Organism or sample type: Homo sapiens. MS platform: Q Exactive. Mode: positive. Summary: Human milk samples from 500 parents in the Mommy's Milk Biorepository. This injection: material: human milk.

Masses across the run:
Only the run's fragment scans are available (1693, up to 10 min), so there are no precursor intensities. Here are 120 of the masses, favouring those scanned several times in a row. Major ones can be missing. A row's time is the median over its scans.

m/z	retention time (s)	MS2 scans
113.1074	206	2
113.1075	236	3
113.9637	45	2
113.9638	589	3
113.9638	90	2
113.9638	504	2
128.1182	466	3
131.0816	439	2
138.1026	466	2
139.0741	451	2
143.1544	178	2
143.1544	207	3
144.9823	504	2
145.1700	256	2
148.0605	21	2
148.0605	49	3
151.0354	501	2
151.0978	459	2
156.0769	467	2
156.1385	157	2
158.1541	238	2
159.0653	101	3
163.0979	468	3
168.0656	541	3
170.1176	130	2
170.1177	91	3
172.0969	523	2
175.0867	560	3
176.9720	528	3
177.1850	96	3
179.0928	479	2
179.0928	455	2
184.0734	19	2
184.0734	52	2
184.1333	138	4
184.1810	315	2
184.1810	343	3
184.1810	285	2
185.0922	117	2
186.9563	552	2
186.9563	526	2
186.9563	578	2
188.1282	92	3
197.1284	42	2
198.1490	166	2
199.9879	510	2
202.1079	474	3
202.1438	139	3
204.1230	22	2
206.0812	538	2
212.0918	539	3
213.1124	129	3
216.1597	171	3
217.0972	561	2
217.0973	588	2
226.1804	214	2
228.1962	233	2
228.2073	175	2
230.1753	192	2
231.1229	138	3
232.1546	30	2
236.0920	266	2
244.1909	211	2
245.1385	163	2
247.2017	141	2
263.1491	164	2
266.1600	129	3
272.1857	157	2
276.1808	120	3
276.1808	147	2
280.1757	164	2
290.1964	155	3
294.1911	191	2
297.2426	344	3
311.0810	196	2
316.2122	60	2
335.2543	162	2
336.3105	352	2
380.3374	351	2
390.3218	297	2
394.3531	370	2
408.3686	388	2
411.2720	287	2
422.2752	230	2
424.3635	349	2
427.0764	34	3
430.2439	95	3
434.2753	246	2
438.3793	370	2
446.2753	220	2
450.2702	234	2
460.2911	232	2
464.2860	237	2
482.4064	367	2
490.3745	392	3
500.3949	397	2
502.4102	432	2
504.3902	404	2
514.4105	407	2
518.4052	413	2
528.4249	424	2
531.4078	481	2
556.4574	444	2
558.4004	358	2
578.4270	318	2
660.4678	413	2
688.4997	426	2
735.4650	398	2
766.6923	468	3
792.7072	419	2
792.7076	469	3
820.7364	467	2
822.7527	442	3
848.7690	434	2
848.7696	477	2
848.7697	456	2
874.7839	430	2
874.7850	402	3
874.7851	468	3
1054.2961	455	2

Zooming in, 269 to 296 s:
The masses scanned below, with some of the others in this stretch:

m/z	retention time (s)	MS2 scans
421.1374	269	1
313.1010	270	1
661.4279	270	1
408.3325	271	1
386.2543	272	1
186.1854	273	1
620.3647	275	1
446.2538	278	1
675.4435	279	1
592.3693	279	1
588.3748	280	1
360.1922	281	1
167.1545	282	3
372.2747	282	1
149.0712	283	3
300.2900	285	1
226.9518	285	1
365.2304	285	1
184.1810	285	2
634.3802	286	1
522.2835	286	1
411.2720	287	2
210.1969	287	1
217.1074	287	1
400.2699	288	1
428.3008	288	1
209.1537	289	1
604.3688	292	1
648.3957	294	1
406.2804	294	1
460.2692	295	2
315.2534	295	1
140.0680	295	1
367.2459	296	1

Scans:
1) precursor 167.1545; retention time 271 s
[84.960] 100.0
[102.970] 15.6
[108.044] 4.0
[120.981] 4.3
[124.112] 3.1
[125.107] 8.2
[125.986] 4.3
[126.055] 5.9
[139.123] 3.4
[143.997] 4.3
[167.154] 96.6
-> Best ion formula, uncertain: C10H19N2+. The call may need more than this one scan. Much of the strong signal is not assigned to this ion.

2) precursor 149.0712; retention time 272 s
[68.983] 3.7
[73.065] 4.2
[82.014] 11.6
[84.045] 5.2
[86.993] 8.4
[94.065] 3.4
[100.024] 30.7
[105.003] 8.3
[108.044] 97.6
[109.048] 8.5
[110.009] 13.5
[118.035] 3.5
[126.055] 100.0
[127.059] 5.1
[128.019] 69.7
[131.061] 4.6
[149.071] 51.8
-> Ion formula C8H9N2O+; adduct and structure open. Much of the strong signal is not assigned to this ion.

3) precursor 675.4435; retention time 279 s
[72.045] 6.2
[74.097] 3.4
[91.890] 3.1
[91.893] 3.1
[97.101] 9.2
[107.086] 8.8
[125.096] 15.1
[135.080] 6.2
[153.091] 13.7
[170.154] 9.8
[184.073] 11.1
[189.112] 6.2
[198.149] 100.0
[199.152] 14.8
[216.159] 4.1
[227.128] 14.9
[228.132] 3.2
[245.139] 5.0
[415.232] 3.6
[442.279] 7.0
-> Fragments with one fitting formula: 170.154 C10H20NO+, 153.091 C9H13O2+, 135.080 C9H11O+, 125.096 C8H13O+, 107.086 C8H11+, 97.101 C7H13+, 72.045 C3H6NO+. Formula candidates: C34H63N2O11+, score 0.19.

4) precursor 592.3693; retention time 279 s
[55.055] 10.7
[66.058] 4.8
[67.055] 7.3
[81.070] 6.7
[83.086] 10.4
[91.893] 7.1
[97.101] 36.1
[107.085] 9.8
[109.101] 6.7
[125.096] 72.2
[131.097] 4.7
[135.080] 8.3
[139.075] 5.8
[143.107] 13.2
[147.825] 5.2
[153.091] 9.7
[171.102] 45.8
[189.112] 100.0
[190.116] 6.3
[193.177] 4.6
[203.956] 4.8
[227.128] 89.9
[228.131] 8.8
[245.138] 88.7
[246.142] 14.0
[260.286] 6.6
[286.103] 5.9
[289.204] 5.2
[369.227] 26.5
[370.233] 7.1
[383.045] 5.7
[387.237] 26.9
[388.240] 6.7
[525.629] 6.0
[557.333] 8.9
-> Likely formula C29H50O11 ([M+NH4]+, ion C29H54NO11+).
Fragment ions:
- 55.055 C4H7+
- 67.055 C5H7+
- 81.070 C6H9+
- 83.086 C6H11+
- 97.101 C7H13+
- 107.085 C8H11+
- 109.101 C8H13+
- 125.096 C8H13O+
- 135.080 C9H11O+
- 139.075 C8H11O2+
- 143.107 C8H15O2+
- 153.091 C9H13O2+
- 171.102 C9H15O3+
- 189.112 C9H17O4+
- 227.128 C12H19O4+
- 245.138 C12H21O5+
- 369.227 C20H33O6+
- 387.237 C20H35O7+
- 557.333 C29H49O10+

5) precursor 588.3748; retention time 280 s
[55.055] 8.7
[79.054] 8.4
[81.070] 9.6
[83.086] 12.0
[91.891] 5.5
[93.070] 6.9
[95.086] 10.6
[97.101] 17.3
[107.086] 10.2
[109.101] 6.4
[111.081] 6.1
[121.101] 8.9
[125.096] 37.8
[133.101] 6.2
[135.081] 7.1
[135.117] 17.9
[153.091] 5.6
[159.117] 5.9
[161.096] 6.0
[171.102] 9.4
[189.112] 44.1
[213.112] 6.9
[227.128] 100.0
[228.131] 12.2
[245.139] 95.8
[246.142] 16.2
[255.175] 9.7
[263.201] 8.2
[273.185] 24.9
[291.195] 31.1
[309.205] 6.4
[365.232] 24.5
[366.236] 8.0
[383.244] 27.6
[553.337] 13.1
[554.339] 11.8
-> Likely formula C30H50O10 ([M+NH4]+, ion C30H54NO10+).
Fragment ions:
- 55.055 C4H7+
- 79.054 C6H7+
- 81.070 C6H9+
- 83.086 C6H11+
- 93.070 C7H9+
- 95.086 C7H11+
- 97.101 C7H13+
- 107.086 C8H11+
- 109.101 C8H13+
- 111.081 C7H11O+
- 121.101 C9H13+
- 125.096 C8H13O+
- 133.101 C10H13+
- 135.081 C9H11O+
- 135.117 C10H15+
- 153.091 C9H13O2+
- 159.117 C12H15+
- 161.096 C11H13O+
- 171.102 C9H15O3+
- 189.112 C9H17O4+
- 213.112 C11H17O4+
- 227.128 C12H19O4+
- 245.139 C12H21O5+
- 255.175 C18H23O+
- 263.201 C17H27O2+
- 273.185 C18H25O2+
- 291.195 C18H27O3+
- 309.205 C18H29O4+
- 365.232 C21H33O5+
- 383.244 C21H35O6+
- 553.337 C30H49O9+

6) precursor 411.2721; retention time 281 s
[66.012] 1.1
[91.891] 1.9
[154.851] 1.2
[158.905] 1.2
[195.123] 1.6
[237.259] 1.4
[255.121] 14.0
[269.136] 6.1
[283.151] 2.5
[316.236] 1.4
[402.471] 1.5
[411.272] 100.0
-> Formula candidates: C21H40NaO6+, score 0.17.

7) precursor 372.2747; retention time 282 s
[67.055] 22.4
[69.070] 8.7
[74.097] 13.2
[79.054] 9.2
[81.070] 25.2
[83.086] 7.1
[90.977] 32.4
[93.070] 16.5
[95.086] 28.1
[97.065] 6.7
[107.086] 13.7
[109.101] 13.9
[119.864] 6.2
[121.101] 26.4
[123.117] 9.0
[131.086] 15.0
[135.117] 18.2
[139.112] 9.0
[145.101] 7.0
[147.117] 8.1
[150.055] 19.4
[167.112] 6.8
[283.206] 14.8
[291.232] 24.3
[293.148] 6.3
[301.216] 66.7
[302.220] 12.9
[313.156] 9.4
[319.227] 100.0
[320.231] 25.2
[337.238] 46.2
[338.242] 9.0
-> Likely formula C20H34O5 ([M+NH4]+, ion C20H38NO5+).
Fragment ions:
- 67.055 C5H7+
- 69.070 C5H9+
- 79.054 C6H7+
- 81.070 C6H9+
- 83.086 C6H11+
- 93.070 C7H9+
- 95.086 C7H11+
- 97.065 C6H9O+
- 107.086 C8H11+
- 109.101 C8H13+
- 121.101 C9H13+
- 123.117 C9H15+
- 131.086 C10H11+
- 135.117 C10H15+
- 139.112 C9H15O+
- 145.101 C11H13+
- 147.117 C11H15+
- 150.055 C8H8NO2+
- 283.206 C20H27O+
- 291.232 C19H31O2+
- 301.216 C20H29O2+
- 319.227 C20H31O3+
- 337.238 C20H33O4+

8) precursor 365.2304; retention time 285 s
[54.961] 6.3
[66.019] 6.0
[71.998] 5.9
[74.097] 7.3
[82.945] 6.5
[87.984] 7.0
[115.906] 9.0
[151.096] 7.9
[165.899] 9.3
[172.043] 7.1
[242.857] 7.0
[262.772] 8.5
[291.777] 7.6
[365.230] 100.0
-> Best ion formula, uncertain: C19H34NaO5+. Another ion of the same compound would help confirm this.

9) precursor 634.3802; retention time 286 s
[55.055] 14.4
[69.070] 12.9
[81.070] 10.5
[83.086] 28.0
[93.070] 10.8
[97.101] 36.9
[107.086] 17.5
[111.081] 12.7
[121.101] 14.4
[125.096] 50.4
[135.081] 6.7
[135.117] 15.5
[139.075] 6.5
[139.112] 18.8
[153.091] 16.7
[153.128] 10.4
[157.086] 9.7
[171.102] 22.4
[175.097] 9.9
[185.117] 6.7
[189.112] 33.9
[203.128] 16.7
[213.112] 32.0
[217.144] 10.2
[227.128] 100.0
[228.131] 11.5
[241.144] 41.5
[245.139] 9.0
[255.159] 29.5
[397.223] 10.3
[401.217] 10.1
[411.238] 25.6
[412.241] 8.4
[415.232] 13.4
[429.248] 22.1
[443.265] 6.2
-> Best ion formula, uncertain: C31H56NO12+.
Fragment ions:
- 55.055 C4H7+
- 69.070 C5H9+
- 81.070 C6H9+
- 83.086 C6H11+
- 93.070 C7H9+
- 97.101 C7H13+
- 107.086 C8H11+
- 111.081 C7H11O+
- 121.101 C9H13+
- 125.096 C8H13O+
- 135.081 C9H11O+
- 135.117 C10H15+
- 139.075 C8H11O2+
- 139.112 C9H15O+
- 153.091 C9H13O2+
- 153.128 C10H17O+
- 157.086 C8H13O3+
- 171.102 C9H15O3+
- 175.097 C8H15O4+
- 185.117 C10H17O3+
- 189.112 C9H17O4+
- 203.128 C10H19O4+
- 213.112 C11H17O4+
- 217.144 C11H21O4+
- 227.128 C12H19O4+
- 241.144 C13H21O4+
- 245.139 C12H21O5+
- 255.159 C14H23O4+
- 397.223 C21H33O7+
- 401.217 C20H33O8+
- 411.238 C22H35O7+
- 415.232 C21H35O8+
- 429.248 C22H37O8+
- 443.265 C23H39O8+

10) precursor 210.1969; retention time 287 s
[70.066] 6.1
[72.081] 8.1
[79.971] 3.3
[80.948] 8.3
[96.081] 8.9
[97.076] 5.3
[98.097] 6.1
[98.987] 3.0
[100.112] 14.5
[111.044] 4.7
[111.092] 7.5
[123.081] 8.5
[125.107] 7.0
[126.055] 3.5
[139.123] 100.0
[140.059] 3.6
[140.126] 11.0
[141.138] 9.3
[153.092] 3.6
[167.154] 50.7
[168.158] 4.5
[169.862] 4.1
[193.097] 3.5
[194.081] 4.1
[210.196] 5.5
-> Best ion formula, uncertain: C12H24N3+.
Fragment ions:
- 70.066 C4H8N+
- 72.081 C4H10N+
- 96.081 C6H10N+
- 97.076 C5H9N2+
- 98.097 C6H12N+
- 100.112 C6H14N+
- 111.092 C6H11N2+
- 125.107 C7H13N2+
- 139.123 C8H15N2+
- 141.138 C8H17N2+
- 167.154 C10H19N2+
- 210.196 precursor

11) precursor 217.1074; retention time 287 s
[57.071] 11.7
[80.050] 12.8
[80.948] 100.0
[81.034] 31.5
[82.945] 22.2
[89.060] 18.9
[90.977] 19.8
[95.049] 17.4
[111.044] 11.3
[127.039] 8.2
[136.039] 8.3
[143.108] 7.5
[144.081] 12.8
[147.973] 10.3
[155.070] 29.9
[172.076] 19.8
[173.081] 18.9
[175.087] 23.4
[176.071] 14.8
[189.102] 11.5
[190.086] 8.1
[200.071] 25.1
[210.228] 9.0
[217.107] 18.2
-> Fragments with one fitting formula: 173.081 C8H13O4+, 155.070 C8H11O3+, 144.081 C10H10N+, 127.039 C6H7O3+, 111.044 C6H7O2+, 95.049 C6H7O+, 89.060 C4H9O2+, 81.034 C5H5O+, 80.050 C5H6N+. Possible markers: 89.060 (polyethylene glycol unit).

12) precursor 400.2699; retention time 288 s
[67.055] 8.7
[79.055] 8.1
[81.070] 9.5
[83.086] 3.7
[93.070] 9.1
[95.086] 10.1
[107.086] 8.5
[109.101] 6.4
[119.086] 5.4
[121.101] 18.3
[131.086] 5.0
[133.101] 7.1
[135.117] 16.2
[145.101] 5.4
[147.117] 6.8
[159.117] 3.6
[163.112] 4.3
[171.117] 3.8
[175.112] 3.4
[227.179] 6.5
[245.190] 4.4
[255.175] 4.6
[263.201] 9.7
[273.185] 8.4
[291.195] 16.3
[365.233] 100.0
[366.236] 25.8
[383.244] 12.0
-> Likely formula C21H34O6 ([M+NH4]+, ion C21H38NO6+).
Fragment ions:
- 67.055 C5H7+
- 79.055 C6H7+
- 81.070 C6H9+
- 93.070 C7H9+
- 95.086 C7H11+
- 107.086 C8H11+
- 109.101 C8H13+
- 119.086 C9H11+
- 121.101 C9H13+
- 131.086 C10H11+
- 133.101 C10H13+
- 135.117 C10H15+
- 145.101 C11H13+
- 147.117 C11H15+
- 163.112 C11H15O+
- 255.175 C18H23O+
- 263.201 C17H27O2+
- 273.185 C18H25O2+
- 291.195 C18H27O3+
- 365.233 C21H33O5+
- 383.244 C21H35O6+

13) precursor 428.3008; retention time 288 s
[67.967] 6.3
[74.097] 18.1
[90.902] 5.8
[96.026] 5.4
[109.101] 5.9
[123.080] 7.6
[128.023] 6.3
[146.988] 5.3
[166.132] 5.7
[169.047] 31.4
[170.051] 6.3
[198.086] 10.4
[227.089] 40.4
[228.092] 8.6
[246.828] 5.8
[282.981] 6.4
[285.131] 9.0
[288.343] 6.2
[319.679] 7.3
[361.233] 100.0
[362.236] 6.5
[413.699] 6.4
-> Fragments with one fitting formula: 123.080 C8H11O+, 109.101 C8H13+, 74.097 C4H12N+.

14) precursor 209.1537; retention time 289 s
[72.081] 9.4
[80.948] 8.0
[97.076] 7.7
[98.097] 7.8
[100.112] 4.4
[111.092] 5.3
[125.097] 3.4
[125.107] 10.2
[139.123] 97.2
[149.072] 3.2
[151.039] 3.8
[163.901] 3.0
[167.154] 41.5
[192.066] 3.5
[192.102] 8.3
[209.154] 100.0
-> Best ion formula, uncertain: C13H21O2+. A better scan would help confirm this. Much of the strong signal is not assigned to this ion.

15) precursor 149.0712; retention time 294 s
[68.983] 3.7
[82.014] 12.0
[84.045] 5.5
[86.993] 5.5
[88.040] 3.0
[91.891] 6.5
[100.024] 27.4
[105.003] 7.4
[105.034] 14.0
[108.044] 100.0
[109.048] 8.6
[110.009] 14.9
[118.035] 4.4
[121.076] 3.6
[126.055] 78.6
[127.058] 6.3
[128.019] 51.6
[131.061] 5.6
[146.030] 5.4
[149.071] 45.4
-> Ion formula C8H9N2O+; adduct and structure open.

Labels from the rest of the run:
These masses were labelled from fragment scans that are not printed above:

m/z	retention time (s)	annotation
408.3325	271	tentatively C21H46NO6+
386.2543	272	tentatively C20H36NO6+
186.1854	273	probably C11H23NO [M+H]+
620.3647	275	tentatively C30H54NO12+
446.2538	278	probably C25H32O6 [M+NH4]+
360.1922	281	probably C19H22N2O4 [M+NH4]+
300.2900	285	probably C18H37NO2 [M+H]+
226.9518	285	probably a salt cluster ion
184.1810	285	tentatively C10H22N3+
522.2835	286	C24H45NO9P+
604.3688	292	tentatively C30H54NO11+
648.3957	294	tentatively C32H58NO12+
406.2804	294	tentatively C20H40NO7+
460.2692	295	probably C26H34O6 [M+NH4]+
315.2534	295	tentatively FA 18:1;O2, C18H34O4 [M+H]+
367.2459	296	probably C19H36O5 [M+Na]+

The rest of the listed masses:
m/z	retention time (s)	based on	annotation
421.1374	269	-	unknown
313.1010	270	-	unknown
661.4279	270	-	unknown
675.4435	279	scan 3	unknown
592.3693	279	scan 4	probably C29H50O11 [M+NH4]+
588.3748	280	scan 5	probably C30H50O10 [M+NH4]+
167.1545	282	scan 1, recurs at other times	tentatively C10H19N2+ (the spectrum may be mixed) (perhaps background, or a peak's tail)
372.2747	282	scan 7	probably C20H34O5 [M+NH4]+
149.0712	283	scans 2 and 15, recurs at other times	probably C8H9N2O+ (the spectrum may be mixed) (perhaps background, or a peak's tail)
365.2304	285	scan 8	tentatively C19H34NaO5+
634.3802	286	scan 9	tentatively C31H56NO12+
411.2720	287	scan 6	unknown
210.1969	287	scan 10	tentatively C12H24N3+
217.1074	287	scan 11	unknown
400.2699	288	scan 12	probably C21H34O6 [M+NH4]+
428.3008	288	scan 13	unknown
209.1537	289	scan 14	tentatively C13H21O2+ (the spectrum may be mixed)
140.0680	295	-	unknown